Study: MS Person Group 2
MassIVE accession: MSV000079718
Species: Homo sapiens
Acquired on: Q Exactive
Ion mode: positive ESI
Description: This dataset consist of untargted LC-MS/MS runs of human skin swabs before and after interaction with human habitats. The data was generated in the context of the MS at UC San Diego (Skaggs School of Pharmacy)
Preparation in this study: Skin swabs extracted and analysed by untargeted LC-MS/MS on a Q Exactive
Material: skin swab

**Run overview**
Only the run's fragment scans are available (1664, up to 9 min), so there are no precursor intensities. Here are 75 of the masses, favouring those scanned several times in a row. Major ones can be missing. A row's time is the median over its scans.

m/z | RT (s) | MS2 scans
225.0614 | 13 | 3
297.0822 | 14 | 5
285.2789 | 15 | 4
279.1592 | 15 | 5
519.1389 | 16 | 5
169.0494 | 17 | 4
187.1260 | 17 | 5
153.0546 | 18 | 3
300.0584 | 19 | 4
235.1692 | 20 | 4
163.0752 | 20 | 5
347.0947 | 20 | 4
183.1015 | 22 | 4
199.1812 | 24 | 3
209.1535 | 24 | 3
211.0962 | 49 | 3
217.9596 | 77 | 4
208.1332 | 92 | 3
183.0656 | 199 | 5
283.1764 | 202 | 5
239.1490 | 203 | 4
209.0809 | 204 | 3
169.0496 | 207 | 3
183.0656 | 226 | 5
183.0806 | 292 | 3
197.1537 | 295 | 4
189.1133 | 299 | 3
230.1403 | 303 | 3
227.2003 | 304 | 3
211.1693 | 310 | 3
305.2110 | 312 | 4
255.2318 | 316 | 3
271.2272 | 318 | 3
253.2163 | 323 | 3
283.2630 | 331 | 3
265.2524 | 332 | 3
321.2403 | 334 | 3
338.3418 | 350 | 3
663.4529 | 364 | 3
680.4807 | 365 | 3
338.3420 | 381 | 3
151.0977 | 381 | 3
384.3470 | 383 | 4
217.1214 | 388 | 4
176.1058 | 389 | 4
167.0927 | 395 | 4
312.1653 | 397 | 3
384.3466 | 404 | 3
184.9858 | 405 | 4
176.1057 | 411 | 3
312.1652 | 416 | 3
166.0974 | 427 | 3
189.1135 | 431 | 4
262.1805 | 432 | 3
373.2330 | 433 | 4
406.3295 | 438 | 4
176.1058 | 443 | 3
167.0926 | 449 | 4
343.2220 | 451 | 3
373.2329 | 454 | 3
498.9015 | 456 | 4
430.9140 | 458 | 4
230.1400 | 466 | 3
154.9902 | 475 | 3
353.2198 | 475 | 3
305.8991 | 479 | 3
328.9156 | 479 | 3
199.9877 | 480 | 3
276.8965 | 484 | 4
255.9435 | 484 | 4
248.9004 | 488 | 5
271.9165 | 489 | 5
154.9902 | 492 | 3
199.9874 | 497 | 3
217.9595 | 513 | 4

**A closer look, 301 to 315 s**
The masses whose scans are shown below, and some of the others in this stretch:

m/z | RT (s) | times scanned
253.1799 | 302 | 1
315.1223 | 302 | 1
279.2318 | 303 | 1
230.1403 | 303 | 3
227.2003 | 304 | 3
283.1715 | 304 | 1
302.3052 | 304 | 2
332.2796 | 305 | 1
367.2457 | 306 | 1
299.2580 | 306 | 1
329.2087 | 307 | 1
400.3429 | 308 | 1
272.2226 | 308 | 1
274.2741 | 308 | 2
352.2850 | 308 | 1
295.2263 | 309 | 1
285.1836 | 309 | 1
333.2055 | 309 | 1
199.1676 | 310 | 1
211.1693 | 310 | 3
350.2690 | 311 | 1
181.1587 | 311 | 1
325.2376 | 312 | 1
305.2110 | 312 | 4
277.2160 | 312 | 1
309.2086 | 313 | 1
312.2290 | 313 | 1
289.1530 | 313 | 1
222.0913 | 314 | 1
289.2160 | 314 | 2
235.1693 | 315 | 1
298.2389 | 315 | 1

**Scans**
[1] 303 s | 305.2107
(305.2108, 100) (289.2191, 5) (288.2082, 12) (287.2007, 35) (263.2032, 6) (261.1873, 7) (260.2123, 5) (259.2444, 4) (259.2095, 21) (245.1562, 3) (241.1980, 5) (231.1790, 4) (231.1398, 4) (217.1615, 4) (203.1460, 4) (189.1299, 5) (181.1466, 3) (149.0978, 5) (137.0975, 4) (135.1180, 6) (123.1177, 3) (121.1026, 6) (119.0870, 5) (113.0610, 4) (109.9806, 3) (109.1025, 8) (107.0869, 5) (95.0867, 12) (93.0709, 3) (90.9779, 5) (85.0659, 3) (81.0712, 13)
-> C19H29O3+; most likely C19H28O3 as [M+H]+. No structure assigned.

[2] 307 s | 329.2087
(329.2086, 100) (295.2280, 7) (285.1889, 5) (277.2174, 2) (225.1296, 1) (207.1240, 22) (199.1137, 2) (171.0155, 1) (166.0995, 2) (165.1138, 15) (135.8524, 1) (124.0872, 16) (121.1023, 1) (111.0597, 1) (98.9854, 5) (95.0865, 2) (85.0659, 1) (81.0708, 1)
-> Best ion formula, uncertain: C19H30NaO3+. This ion alone may not settle the call.

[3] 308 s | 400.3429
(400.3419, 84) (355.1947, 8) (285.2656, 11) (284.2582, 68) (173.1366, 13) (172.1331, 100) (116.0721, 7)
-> Candidate ion formulas, none certain: C23H46NO4+ 0.86. Top candidate: [M+H]+ of C23H45NO4. Assuming C23H46NO4+: peaks explained: 284.2582 C17H34NO2+, 172.1331 C9H18NO2+. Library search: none.

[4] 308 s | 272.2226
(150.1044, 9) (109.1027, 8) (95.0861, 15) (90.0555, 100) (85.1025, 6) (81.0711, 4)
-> [M+H]+ of C15H29NO3; probably 2-(dodecanoylamino)propanoic acid, CCCCCCCCCCCC(=O)NC(C)C(=O)O or a near isomer.
Ranked candidates for C15H29NO3 [M+H]+:
2-(dodecanoylamino)propanoic acid, CCCCCCCCCCCC(=O)NC(C)C(=O)O: 0.40
N-Dodecanoyl-N-methylglycine, CCCCCCCCCCCC(=O)N(C)CC(=O)O: 0.17
not listed: 0.43
Annotated peaks:
m/z 95.0861 C7H11+
m/z 90.0555 C3H8NO2+

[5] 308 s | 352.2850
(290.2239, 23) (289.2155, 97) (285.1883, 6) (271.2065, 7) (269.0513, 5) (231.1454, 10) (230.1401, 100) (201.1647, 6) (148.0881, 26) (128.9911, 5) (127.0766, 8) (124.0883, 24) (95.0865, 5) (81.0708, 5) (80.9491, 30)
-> Fragments with one fitting formula: 127.0766 C7H11O2+, 95.0865 C7H11+. Formula: undetermined. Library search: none.

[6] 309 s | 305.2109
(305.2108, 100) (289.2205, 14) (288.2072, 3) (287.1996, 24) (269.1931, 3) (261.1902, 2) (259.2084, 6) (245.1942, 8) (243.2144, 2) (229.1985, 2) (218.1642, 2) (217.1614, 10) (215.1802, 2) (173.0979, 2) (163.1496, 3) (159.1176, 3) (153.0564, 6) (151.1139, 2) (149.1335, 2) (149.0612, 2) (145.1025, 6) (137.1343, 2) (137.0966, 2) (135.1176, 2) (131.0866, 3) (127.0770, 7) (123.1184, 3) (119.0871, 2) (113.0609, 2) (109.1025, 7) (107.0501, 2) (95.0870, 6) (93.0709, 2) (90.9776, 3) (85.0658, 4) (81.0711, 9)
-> The ion is C19H29O3+.

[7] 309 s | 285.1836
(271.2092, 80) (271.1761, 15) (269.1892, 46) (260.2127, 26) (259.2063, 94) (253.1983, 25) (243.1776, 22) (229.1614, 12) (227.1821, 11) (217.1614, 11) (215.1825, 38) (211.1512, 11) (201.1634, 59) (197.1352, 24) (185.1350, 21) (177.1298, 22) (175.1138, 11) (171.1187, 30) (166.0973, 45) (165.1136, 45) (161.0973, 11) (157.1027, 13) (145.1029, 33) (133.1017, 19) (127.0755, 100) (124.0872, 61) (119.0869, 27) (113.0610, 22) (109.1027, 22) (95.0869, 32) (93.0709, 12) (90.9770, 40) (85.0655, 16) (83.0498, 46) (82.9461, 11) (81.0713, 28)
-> Best ion formula, uncertain: C19H25O2+. Possibly formed in the source.

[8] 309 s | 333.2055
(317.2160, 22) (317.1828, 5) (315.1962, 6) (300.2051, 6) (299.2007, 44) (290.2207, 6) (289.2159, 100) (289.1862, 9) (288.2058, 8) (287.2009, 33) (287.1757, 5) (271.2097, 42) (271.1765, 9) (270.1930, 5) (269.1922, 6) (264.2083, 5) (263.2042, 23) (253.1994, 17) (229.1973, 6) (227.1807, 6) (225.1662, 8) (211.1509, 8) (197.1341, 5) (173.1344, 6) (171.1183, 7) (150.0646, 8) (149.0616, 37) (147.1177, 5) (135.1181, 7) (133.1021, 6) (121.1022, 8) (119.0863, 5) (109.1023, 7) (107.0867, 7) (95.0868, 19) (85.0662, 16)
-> C20H29O4+; most likely C20H28O4 as [M+H]+. No structure assigned.

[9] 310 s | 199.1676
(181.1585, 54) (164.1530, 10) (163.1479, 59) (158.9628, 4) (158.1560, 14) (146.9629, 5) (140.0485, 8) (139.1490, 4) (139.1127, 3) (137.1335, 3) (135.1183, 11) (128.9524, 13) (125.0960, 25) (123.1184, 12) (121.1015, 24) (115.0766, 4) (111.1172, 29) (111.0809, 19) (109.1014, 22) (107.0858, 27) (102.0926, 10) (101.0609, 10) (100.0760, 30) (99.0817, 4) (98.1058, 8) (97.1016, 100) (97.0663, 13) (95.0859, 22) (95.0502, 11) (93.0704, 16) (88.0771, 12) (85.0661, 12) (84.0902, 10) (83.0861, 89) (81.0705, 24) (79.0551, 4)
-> C12H23O2+; most likely C12H22O2 as [M+H]+. No structure assigned.
Annotated peaks:
m/z 181.1585 C12H21O+ loss of H2O
m/z 163.1479 C12H19+ loss of 2 H2O
m/z 125.0960 C8H13O+ loss of C4H10O
m/z 121.1015 C9H13+
m/z 115.0766 C6H11O2+ loss of C6H12
m/z 111.1172 C8H15+ loss of C4H8O2
m/z 111.0809 C7H11O+ loss of C5H12O
m/z 109.1014 C8H13+ loss of C4H10O2
m/z 107.0858 C8H11+
m/z 101.0609 C5H9O2+ loss of C7H14
m/z 97.1016 C7H13+
m/z 95.0859 C7H11+
m/z 95.0502 C6H7O+
m/z 93.0704 C7H9+
m/z 83.0861 C6H11+
m/z 81.0705 C6H9+
m/z 79.0551 C6H7+

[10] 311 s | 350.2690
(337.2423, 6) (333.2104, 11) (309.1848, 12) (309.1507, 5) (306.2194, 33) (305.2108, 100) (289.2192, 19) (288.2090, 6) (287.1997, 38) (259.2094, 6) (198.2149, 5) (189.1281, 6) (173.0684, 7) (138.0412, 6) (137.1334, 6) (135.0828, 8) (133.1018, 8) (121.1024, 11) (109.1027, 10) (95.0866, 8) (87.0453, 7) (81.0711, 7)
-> Best ion formula, uncertain: C21H36NO3+.
Ranked candidates for C21H32O3 [M+NH4]+:
oxymetholone, CC12CC(=CO)C(=O)CC1CCC1C2CCC2(C)C1CCC2(C)O: 0.09
Alfaxalone, CC(=O)C1CCC2C3CCC4CC(O)CCC4(C)C3C(=O)CC12C: 0.04
not listed: 0.87
Annotated peaks:
m/z 306.2194 C19H30O3+•
m/z 305.2108 C19H29O3+ loss of C2H7N
m/z 189.1281 C13H17O+
m/z 137.1334 C10H17+
m/z 133.1018 C10H13+
m/z 121.1024 C9H13+
m/z 95.0866 C7H11+
m/z 87.0453 C4H7O2+
m/z 81.0711 C6H9+

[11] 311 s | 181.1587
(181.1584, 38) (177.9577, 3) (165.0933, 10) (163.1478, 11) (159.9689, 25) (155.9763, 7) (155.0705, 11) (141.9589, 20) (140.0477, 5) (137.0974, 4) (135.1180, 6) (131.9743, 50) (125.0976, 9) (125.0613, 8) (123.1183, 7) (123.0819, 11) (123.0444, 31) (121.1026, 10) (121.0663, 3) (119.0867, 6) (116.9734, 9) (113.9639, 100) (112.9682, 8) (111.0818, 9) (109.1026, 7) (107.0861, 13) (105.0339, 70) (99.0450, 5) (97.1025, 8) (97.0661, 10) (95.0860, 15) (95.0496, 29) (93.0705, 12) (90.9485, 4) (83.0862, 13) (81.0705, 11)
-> The ion is C12H21O+. Some main peaks are unassigned, so the spectrum may be mixed.

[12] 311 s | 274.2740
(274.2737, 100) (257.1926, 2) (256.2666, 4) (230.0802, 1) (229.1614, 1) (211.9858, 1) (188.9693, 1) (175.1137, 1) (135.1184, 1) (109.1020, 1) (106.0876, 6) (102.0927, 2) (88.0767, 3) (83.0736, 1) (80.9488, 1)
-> [M+H]+ of C16H35NO2; probably Lauryldiethanolamine, CCCCCCCCCCCCN(CCO)CCO or a near isomer.

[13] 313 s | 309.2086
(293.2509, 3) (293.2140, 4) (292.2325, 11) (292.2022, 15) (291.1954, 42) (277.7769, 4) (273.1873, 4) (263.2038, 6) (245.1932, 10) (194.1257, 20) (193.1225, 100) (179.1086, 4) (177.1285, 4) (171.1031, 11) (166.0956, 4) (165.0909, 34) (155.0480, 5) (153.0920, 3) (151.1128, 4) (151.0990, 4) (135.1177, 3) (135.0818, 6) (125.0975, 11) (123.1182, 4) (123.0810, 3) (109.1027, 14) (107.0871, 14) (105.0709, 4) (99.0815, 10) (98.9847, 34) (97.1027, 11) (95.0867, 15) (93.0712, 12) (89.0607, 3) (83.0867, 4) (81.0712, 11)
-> Precursor loses CH2O2 + H2O to 245.1932. Fragments with one fitting formula: 171.1031 C9H15O3+, 135.0818 C9H11O+, 99.0815 C6H11O+, 95.0867 C7H11+. Formula: undetermined. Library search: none.

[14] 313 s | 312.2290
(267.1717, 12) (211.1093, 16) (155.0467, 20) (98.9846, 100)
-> Elutes with scan 12, and the two masses fit one molecule, C16H35NO2, as [M+H]+ there and [M+K]+ here. Without that clue: C14H35NO4P+; most likely C14H31O4P as [M+NH4]+. No structure assigned. Likely class: Organic phosphoric acids and derivatives.
Ranked candidates for C14H31O4P [M+NH4]+:
dibutyl hexyl phosphate, CCCCCCOP(=O)(OCCCC)OCCCC: 0.11
butyl ethyl octyl phosphate, CCCCCCCCOP(=O)(OCC)OCCCC: 0.04
not listed: 0.85
Annotated peaks:
m/z 267.1717 C12H28O4P+ loss of C2H7N
m/z 211.1093 C8H20O4P+
m/z 155.0467 C4H12O4P+
m/z 98.9846 H4O4P+

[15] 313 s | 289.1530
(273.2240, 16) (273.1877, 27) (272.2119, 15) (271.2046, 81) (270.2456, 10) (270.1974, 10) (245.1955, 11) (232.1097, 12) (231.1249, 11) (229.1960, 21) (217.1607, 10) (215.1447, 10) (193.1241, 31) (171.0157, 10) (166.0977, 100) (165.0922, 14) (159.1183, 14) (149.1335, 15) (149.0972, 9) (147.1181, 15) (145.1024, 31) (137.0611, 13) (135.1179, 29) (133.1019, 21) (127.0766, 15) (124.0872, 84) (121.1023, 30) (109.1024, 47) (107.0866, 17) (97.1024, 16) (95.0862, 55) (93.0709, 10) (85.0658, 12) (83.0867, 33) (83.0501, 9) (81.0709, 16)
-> Best ion formula, uncertain: C12H27NaO4P+. The call may need more than this one scan.
Ranked candidates for C12H27O4P [M+Na]+:
Tributyl phosphate, CCCCOP(=O)(OCCCC)OCCCC: 0.35
not listed: 0.65
Annotated peaks:
m/z 149.1335 C11H17+
m/z 149.0972 C10H13O+
m/z 147.1181 C11H15+
m/z 145.1024 C11H13+
m/z 135.1179 C10H15+
m/z 133.1019 C10H13+
m/z 121.1023 C9H13+
m/z 109.1024 C8H13+
m/z 107.0866 C8H11+
m/z 97.1024 C7H13+
m/z 95.0862 C7H11+
m/z 93.0709 C7H9+
m/z 85.0658 C5H9O+
m/z 83.0867 C6H11+
m/z 83.0501 C5H7O+
m/z 81.0709 C6H9+

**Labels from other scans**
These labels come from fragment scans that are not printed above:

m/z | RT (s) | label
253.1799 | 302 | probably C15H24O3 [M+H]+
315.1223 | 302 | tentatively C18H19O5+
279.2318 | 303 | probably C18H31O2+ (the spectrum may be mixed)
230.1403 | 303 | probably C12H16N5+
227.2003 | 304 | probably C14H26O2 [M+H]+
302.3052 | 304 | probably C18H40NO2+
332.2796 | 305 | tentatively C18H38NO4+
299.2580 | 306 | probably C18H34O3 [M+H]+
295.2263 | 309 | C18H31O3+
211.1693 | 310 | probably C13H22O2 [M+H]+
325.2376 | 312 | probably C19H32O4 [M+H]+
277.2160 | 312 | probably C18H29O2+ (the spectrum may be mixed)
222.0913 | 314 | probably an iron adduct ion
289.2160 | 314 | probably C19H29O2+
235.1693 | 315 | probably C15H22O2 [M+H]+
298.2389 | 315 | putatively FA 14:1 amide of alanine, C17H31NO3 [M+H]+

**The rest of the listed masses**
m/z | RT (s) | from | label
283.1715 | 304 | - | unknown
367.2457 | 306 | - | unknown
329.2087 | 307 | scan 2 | tentatively C19H30NaO3+
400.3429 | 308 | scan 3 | unknown
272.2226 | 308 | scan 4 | likely 2-(dodecanoylamino)propanoic acid or an isomer, C15H29NO3 [M+H]+
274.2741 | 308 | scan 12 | likely Lauryldiethanolamine or an isomer, C16H35NO2 [M+H]+, usually a lab contaminant
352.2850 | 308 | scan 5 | unknown
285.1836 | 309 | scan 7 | tentatively C19H25O2+
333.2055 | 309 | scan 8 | probably C20H28O4 [M+H]+
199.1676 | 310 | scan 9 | probably C12H22O2 [M+H]+
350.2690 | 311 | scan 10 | tentatively C21H36NO3+
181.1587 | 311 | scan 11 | probably C12H21O+ (the spectrum may be mixed)
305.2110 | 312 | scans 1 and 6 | probably C19H28O3 [M+H]+
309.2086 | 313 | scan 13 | unknown
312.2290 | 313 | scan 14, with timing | probably C14H31O4P [M+NH4]+, though it may just be [M+K]+ of the molecule that gives 274.2741 (likely Lauryldiethanolamine or an isomer), usually a lab contaminant
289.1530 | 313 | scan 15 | tentatively C12H27NaO4P+